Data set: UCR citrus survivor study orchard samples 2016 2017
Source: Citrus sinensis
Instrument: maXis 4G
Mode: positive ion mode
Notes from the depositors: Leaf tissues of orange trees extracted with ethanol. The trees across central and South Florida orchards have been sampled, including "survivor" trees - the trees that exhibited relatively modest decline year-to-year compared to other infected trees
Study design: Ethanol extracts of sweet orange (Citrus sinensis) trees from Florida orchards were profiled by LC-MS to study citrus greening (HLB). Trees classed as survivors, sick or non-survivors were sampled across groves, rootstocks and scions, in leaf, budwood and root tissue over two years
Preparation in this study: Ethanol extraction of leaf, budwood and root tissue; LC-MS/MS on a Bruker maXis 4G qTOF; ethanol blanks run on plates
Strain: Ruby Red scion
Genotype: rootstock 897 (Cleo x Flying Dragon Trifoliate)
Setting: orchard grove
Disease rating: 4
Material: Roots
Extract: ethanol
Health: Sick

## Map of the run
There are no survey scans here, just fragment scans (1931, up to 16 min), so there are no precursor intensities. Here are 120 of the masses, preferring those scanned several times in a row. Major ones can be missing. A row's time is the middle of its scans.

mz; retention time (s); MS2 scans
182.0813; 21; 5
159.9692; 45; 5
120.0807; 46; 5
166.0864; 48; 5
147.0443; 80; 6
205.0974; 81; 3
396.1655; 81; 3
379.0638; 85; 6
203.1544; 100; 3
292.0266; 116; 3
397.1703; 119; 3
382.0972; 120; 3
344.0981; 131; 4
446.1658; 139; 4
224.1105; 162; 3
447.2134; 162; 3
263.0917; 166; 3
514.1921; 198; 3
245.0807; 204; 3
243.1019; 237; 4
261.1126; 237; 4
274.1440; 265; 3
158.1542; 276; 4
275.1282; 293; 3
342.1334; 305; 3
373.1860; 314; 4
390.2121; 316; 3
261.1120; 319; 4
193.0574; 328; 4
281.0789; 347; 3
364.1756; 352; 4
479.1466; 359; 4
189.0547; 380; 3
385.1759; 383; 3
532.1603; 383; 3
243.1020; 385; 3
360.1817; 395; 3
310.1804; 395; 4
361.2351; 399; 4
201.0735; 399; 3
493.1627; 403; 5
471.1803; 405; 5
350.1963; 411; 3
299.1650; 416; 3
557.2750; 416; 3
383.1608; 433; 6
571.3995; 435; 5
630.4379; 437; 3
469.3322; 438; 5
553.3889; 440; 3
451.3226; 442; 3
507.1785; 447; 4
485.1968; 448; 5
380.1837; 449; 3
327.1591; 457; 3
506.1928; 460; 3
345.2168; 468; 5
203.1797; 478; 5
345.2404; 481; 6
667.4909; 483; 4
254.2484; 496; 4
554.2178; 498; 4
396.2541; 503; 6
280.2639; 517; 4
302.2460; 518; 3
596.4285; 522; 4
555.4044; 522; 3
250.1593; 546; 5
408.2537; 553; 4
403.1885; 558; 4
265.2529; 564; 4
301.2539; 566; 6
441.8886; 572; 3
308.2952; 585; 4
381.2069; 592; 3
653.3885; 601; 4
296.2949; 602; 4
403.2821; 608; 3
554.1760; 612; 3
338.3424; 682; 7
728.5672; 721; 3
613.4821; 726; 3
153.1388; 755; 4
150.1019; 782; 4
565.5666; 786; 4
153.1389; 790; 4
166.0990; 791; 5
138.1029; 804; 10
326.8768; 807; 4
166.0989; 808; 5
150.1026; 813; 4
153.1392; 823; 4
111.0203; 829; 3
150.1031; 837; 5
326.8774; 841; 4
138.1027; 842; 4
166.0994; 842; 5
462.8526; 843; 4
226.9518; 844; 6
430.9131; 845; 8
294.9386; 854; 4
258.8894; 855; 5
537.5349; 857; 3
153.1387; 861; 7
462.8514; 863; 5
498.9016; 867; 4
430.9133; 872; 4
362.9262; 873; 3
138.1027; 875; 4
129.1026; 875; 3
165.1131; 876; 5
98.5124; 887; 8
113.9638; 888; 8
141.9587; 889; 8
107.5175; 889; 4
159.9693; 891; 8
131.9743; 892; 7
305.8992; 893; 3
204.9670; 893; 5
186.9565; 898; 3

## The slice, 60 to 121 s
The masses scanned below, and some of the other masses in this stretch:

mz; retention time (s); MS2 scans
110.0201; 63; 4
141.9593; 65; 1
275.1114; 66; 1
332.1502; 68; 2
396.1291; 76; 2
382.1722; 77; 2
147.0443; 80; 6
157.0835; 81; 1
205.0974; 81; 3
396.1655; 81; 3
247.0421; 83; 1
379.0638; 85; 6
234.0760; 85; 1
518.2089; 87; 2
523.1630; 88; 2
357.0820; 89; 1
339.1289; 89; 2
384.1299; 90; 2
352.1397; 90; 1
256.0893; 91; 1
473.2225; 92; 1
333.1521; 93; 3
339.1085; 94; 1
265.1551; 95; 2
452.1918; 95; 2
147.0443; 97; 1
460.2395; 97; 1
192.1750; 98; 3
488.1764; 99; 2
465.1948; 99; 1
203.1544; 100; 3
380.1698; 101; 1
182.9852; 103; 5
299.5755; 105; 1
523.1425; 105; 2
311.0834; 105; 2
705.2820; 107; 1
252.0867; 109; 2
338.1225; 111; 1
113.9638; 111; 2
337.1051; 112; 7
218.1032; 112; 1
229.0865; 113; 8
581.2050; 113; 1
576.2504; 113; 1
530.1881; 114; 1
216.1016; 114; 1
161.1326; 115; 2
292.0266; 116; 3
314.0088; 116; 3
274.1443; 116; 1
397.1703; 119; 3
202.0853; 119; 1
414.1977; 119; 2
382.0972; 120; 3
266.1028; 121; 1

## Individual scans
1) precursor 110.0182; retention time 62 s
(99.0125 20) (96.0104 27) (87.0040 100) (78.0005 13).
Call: Reads as inorganic or metal-containing ion.

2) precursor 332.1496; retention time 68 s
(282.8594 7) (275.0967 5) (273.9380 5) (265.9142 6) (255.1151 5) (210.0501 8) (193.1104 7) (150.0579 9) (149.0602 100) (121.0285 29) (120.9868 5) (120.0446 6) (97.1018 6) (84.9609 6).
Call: The ion is C18H22NO5+.
Fragment ions:
  97.1018 C7H13+
  120.0446 C7H6NO+
  121.0285 C7H5O2+
  149.0602 C9H9O2+

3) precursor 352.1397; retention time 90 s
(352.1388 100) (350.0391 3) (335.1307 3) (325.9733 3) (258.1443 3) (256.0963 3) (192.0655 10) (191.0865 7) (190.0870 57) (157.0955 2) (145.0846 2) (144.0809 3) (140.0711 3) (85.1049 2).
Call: C17H22NO7+; most likely C17H21NO7 as [M+H]+. No structure assigned.
Fragment ions:
  140.0711 C7H10NO2+
  144.0809 C10H10N+
  190.0870 C11H12NO2+
  191.0865 C15H11+
  192.0655 C10H10NO3+
  256.0963 C15H14NO3+
  352.1388 C17H22NO7+ (precursor)
Ranked candidates for C17H21NO7 [M+H]+:
  Cn1c(=O)cc(COC2OC(CO)C(O)C(O)C2O)c2ccccc21 (in silico) (0.09)
  Cn1c(COC2OC(CO)C(O)C(O)C2O)cc(=O)c2ccccc21 (in silico) (0.08)
  something else (0.83)

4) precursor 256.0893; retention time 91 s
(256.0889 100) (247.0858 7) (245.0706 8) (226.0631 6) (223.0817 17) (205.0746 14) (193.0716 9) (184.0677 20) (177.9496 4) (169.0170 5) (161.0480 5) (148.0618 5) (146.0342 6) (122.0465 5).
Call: Formula: undetermined. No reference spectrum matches.

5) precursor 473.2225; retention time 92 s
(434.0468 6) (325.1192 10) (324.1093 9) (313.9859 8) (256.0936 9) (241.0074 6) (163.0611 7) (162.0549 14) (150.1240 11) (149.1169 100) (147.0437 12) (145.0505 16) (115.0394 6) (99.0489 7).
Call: Neutral losses: C12H20O10 to 149.1169. Fragments with one fitting formula: 150.1240 C5H16N3O2+, 149.1169 C7H17O3+, 115.0394 C5H7O3+. Formula: undetermined. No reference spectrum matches.

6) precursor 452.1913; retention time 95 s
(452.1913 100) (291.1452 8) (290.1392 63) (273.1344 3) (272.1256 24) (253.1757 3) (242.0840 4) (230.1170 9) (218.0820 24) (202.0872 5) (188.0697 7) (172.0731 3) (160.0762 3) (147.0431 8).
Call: C22H30NO9+; most likely C22H29NO9 as [M+H]+. No structure assigned.
Fragment ions:
  160.0762 C10H10NO+
  202.0872 C12H12NO2+
  218.0820 C12H12NO3+
  230.1170 C14H16NO2+
  272.1256 C13H20O6+•
  273.1344 C13H21O6+
  290.1392 C16H20NO4+
  452.1913 C22H30NO9+ (precursor)

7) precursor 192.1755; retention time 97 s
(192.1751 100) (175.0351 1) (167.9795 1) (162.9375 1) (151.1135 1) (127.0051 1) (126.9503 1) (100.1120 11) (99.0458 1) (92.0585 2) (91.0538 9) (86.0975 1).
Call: The ion is C13H22N+. This scan alone may not settle the call.
Fragment ions:
  86.0975 C5H12N+
  91.0538 C7H7+
  100.1120 C6H14N+ (C7H8 lost)
  192.1751 C13H22N+ (precursor)

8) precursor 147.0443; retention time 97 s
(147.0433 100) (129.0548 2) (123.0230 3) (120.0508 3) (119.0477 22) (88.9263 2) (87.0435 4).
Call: The ion is C9H7O2+. This scan alone may not settle the call.

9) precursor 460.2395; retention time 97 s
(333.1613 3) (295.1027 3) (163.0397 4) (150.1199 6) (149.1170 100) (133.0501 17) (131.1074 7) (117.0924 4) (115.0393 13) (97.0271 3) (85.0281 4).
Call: C18H38NO12+; most likely C18H34O12 as [M+NH4]+. No structure assigned.
Fragment ions:
  115.0393 C5H7O3+
  131.1074 C7H15O2+
  133.0501 C5H9O4+
  149.1170 C7H17O3+
  163.0397 C9H7O3+

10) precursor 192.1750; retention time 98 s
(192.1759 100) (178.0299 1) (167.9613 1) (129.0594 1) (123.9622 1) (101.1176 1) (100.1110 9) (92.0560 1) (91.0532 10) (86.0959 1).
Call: The ion is C13H22N+. This scan alone may not settle the call.

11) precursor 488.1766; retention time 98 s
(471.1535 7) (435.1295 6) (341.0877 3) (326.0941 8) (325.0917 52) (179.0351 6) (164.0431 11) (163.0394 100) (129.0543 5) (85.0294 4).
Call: Tentatively CC1OC(OCC2OC(Oc3ccc4ccc(=O)oc4c3)C(O)C(O)C2O)C(O)C(O)C1O or a related isomer (C21H26O12, [M+NH4]+).
Fragment ions:
  129.0543 C6H9O3+
  163.0394 C9H7O3+
  179.0351 C9H7O4+
  325.0917 C15H17O8+
  435.1295 C21H23O10+ (2 H2O + NH3 lost)

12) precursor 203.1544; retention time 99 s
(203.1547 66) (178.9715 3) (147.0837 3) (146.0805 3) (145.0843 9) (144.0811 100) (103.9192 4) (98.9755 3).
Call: C13H19N2+; most likely C13H18N2 as [M+H]+. No structure assigned. This scan alone may not settle the call.
Fragment ions:
  144.0811 C10H10N+ (C3H9N lost)
  203.1547 C13H19N2+ (precursor)
Ranked candidates for C13H18N2 [M+H]+:
  N-[1-(1H-indol-3-yl)ethyl]propan-1-amine, CCCNC(C)c1c[nH]c2ccccc12 (0.04)
  N-Isopropyltryptamine, CC(C)NCCc1c[nH]c2ccccc12 (0.04)
  N-[1-(1H-indol-3-yl)ethyl]propan-2-amine, CC(C)NC(C)c1c[nH]c2ccccc12 (0.03)
  something else (0.89)

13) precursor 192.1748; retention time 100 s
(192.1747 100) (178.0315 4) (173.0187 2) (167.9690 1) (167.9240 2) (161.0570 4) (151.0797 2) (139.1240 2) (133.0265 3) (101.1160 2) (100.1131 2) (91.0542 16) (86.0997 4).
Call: The ion is C13H22N+.

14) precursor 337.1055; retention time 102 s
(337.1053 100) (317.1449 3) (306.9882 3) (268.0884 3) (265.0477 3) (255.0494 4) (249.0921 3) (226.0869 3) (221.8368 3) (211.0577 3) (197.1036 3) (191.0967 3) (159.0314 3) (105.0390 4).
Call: Ion formula probably C18H18NaO5+. This scan alone may not settle the call.

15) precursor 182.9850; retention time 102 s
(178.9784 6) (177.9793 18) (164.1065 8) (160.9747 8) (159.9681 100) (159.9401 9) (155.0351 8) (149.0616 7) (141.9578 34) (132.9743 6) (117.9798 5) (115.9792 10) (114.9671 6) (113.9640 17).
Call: Reads as inorganic or metal-containing ion.

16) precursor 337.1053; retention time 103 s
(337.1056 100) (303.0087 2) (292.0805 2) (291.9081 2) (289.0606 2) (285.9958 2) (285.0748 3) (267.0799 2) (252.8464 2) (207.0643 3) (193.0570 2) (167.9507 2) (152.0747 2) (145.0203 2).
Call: Ion formula probably C18H18NaO5+. This scan alone may not settle the call.

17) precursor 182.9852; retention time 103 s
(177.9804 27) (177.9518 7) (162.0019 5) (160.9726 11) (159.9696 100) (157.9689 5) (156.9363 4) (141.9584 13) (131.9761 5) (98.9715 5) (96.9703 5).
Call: Reads as inorganic or metal-containing ion.

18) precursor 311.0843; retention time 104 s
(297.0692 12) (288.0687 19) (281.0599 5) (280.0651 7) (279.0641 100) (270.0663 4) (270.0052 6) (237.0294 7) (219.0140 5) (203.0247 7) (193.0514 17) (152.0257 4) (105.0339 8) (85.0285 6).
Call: Reads as metal adduct ion.

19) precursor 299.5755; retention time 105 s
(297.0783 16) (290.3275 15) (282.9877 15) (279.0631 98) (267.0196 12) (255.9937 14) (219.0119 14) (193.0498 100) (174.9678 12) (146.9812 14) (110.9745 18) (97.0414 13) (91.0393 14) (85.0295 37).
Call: Fragments with one fitting formula: 91.0393 C3H7O3+. Formula: undetermined. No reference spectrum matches.

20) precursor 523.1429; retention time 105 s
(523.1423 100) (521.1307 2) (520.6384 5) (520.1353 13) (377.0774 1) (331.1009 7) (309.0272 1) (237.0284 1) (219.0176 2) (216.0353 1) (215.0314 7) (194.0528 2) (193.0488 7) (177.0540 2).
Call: Ion formula probably C22H28NaO13+. This scan alone may not settle the call.

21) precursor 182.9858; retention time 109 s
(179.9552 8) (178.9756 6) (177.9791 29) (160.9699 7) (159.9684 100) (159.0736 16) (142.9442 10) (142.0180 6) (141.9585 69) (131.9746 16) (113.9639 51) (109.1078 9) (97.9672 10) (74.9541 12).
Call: Reads as inorganic or metal-containing ion.

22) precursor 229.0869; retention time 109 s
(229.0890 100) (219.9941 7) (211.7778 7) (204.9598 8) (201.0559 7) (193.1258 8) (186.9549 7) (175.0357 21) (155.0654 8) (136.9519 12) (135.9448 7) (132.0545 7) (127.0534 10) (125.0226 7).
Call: Neutral losses: C2H4 to 201.0559. Formula: undetermined. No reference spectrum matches.

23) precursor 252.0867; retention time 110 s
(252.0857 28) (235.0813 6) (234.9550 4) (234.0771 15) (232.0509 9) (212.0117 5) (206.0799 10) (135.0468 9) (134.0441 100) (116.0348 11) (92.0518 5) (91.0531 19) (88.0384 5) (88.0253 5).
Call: [M+H]+ of C12H13NO5; probably Phenylacetylaspartic acid, O=C(O)CC(NC(=O)Cc1ccccc1)C(=O)O or a near isomer. This scan alone may not settle the call.
Fragment ions:
  88.0384 C3H6NO2+
  116.0348 C4H6NO3+
  134.0441 C4H8NO4+
  234.0771 C12H12NO4+ (H2O lost)
  252.0857 C12H14NO5+ (precursor)
Ranked candidates for C12H13NO5 [M+H]+:
  Phenylacetylaspartic acid, O=C(O)CC(NC(=O)Cc1ccccc1)C(=O)O (0.42)
  something else (0.58)

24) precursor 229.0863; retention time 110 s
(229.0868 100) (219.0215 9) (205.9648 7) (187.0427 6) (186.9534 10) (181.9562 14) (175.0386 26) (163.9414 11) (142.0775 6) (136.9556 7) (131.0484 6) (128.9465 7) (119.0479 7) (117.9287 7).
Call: Ion formula probably C14H13O3+.

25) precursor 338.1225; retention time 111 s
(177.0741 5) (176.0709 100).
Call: C16H20NO7+; most likely C16H19NO7 as [M+H]+. No structure assigned.
Fragment ions:
  176.0709 C10H10NO2+
Ranked candidates for C16H19NO7 [M+H]+:
  Cn1c(=O)cc(OC2OC(CO)C(O)C(O)C2O)c2ccccc21 (in silico) (0.14)
  something else (0.86)

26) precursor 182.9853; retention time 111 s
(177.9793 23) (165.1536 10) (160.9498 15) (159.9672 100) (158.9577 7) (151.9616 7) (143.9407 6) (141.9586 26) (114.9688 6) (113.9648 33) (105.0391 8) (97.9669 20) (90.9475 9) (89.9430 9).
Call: Reads as inorganic or metal-containing ion.

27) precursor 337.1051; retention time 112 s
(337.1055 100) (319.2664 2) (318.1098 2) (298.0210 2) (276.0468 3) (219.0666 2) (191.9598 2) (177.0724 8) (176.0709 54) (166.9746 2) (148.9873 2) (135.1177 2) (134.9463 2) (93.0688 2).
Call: Ion formula probably C18H18NaO5+. This scan alone may not settle the call.

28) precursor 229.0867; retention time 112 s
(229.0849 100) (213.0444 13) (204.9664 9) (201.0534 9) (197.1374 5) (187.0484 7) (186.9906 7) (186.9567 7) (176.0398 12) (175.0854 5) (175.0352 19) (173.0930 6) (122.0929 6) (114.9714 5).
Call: Ion formula probably C14H13O3+. This scan alone may not settle the call.

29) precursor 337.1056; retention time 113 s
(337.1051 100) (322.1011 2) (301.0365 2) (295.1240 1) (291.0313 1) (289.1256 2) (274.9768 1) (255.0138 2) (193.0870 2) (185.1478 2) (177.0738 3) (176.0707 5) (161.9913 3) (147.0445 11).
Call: Ion formula probably C18H18NaO5+. This scan alone may not settle the call.

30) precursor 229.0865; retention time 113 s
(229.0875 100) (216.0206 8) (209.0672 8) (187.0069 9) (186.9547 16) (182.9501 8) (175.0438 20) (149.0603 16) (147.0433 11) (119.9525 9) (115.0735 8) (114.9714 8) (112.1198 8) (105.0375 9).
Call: Ion formula probably C14H13O3+.

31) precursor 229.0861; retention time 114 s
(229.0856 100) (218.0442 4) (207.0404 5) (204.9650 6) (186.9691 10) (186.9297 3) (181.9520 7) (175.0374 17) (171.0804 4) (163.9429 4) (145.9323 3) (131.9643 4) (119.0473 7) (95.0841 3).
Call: The ion is C14H13O3+. This scan alone may not settle the call.

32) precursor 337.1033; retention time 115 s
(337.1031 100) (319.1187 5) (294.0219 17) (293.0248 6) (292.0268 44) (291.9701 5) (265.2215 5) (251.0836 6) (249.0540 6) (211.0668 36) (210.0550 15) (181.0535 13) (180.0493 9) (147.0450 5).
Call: Ion formula probably C18H18NaO5+. This scan alone may not settle the call. Much of the strong signal is not assigned to this ion.

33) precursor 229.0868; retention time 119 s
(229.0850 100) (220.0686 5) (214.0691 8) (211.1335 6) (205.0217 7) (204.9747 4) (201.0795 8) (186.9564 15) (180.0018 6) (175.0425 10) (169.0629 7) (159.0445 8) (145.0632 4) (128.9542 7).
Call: The ion is C14H13O3+. This scan alone may not settle the call.

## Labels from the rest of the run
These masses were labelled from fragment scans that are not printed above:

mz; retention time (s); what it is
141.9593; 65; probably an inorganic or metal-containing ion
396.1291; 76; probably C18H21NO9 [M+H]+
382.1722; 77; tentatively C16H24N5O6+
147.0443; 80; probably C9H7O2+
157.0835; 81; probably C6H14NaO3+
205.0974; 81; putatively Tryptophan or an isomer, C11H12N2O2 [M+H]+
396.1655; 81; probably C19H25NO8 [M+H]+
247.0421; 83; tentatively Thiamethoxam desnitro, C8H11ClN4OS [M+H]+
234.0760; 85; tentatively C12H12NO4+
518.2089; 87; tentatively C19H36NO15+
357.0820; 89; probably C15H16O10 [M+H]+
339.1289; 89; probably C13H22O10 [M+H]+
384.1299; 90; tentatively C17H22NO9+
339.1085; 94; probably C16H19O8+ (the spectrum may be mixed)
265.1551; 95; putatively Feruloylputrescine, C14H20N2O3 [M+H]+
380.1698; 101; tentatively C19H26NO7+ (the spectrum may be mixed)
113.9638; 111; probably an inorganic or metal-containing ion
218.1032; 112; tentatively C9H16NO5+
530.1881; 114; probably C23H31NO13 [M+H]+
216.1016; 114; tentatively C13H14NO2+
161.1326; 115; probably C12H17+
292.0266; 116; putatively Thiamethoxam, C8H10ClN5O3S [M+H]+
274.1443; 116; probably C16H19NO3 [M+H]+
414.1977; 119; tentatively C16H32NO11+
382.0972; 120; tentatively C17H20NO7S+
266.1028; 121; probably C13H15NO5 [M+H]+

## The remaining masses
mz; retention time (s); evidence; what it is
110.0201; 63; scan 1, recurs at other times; probably an inorganic or metal-containing ion (perhaps background, or a peak's tail)
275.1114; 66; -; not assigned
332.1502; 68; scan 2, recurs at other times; C18H22NO5+ (perhaps background, or a peak's tail)
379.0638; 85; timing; probably [M+Na]+ of the molecule that gives 357.0820 (C15H16O10)
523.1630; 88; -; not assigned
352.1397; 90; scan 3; probably C17H21NO7 [M+H]+
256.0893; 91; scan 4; not assigned
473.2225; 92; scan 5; not assigned
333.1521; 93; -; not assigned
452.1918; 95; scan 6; probably C22H29NO9 [M+H]+
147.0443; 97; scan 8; probably C9H7O2+
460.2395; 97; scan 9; probably C18H34O12 [M+NH4]+
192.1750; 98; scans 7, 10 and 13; probably C13H22N+
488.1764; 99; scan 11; tentatively CC1OC(OCC2OC(Oc3ccc4ccc(=O)oc4c3)C(O)C(O)C2O)C(O)C(O)C1O or an isomer, C21H26O12 [M+NH4]+
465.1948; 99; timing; probably [M+Na]+ of the molecule that gives 460.2395 (C18H34O12)
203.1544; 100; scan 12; probably C13H18N2 [M+H]+
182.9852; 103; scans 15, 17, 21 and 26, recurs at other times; probably an inorganic or metal-containing ion (perhaps background, or a peak's tail)
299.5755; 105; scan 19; not assigned
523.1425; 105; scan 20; tentatively C22H28NaO13+
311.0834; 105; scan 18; probably a metal adduct ion
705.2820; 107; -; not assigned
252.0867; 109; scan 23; likely Phenylacetylaspartic acid or an isomer, C12H13NO5 [M+H]+
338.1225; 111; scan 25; probably C16H19NO7 [M+H]+
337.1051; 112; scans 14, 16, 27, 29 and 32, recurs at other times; tentatively C18H18NaO5+ (perhaps background, or a peak's tail)
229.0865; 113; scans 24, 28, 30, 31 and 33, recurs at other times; tentatively C14H13O3+ (perhaps background, or a peak's tail)
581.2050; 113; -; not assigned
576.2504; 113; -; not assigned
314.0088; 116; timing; probably [M+Na]+ of the molecule that gives 292.0266 (putatively Thiamethoxam)
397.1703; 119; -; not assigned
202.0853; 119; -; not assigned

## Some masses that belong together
- At 89 s, 2 masses probably come from one molecule, C15H16O10: 357.0820 [M+H]+ and 379.0638 [M+Na]+.
- At 97 s, 2 masses probably come from one molecule, C18H34O12: 460.2395 [M+NH4]+ and 465.1948 [M+Na]+.
- At 116 s, 2 masses probably come from one molecule, putatively Thiamethoxam (C8H10ClN5O3S): 292.0266 [M+H]+ and 314.0088 [M+Na]+.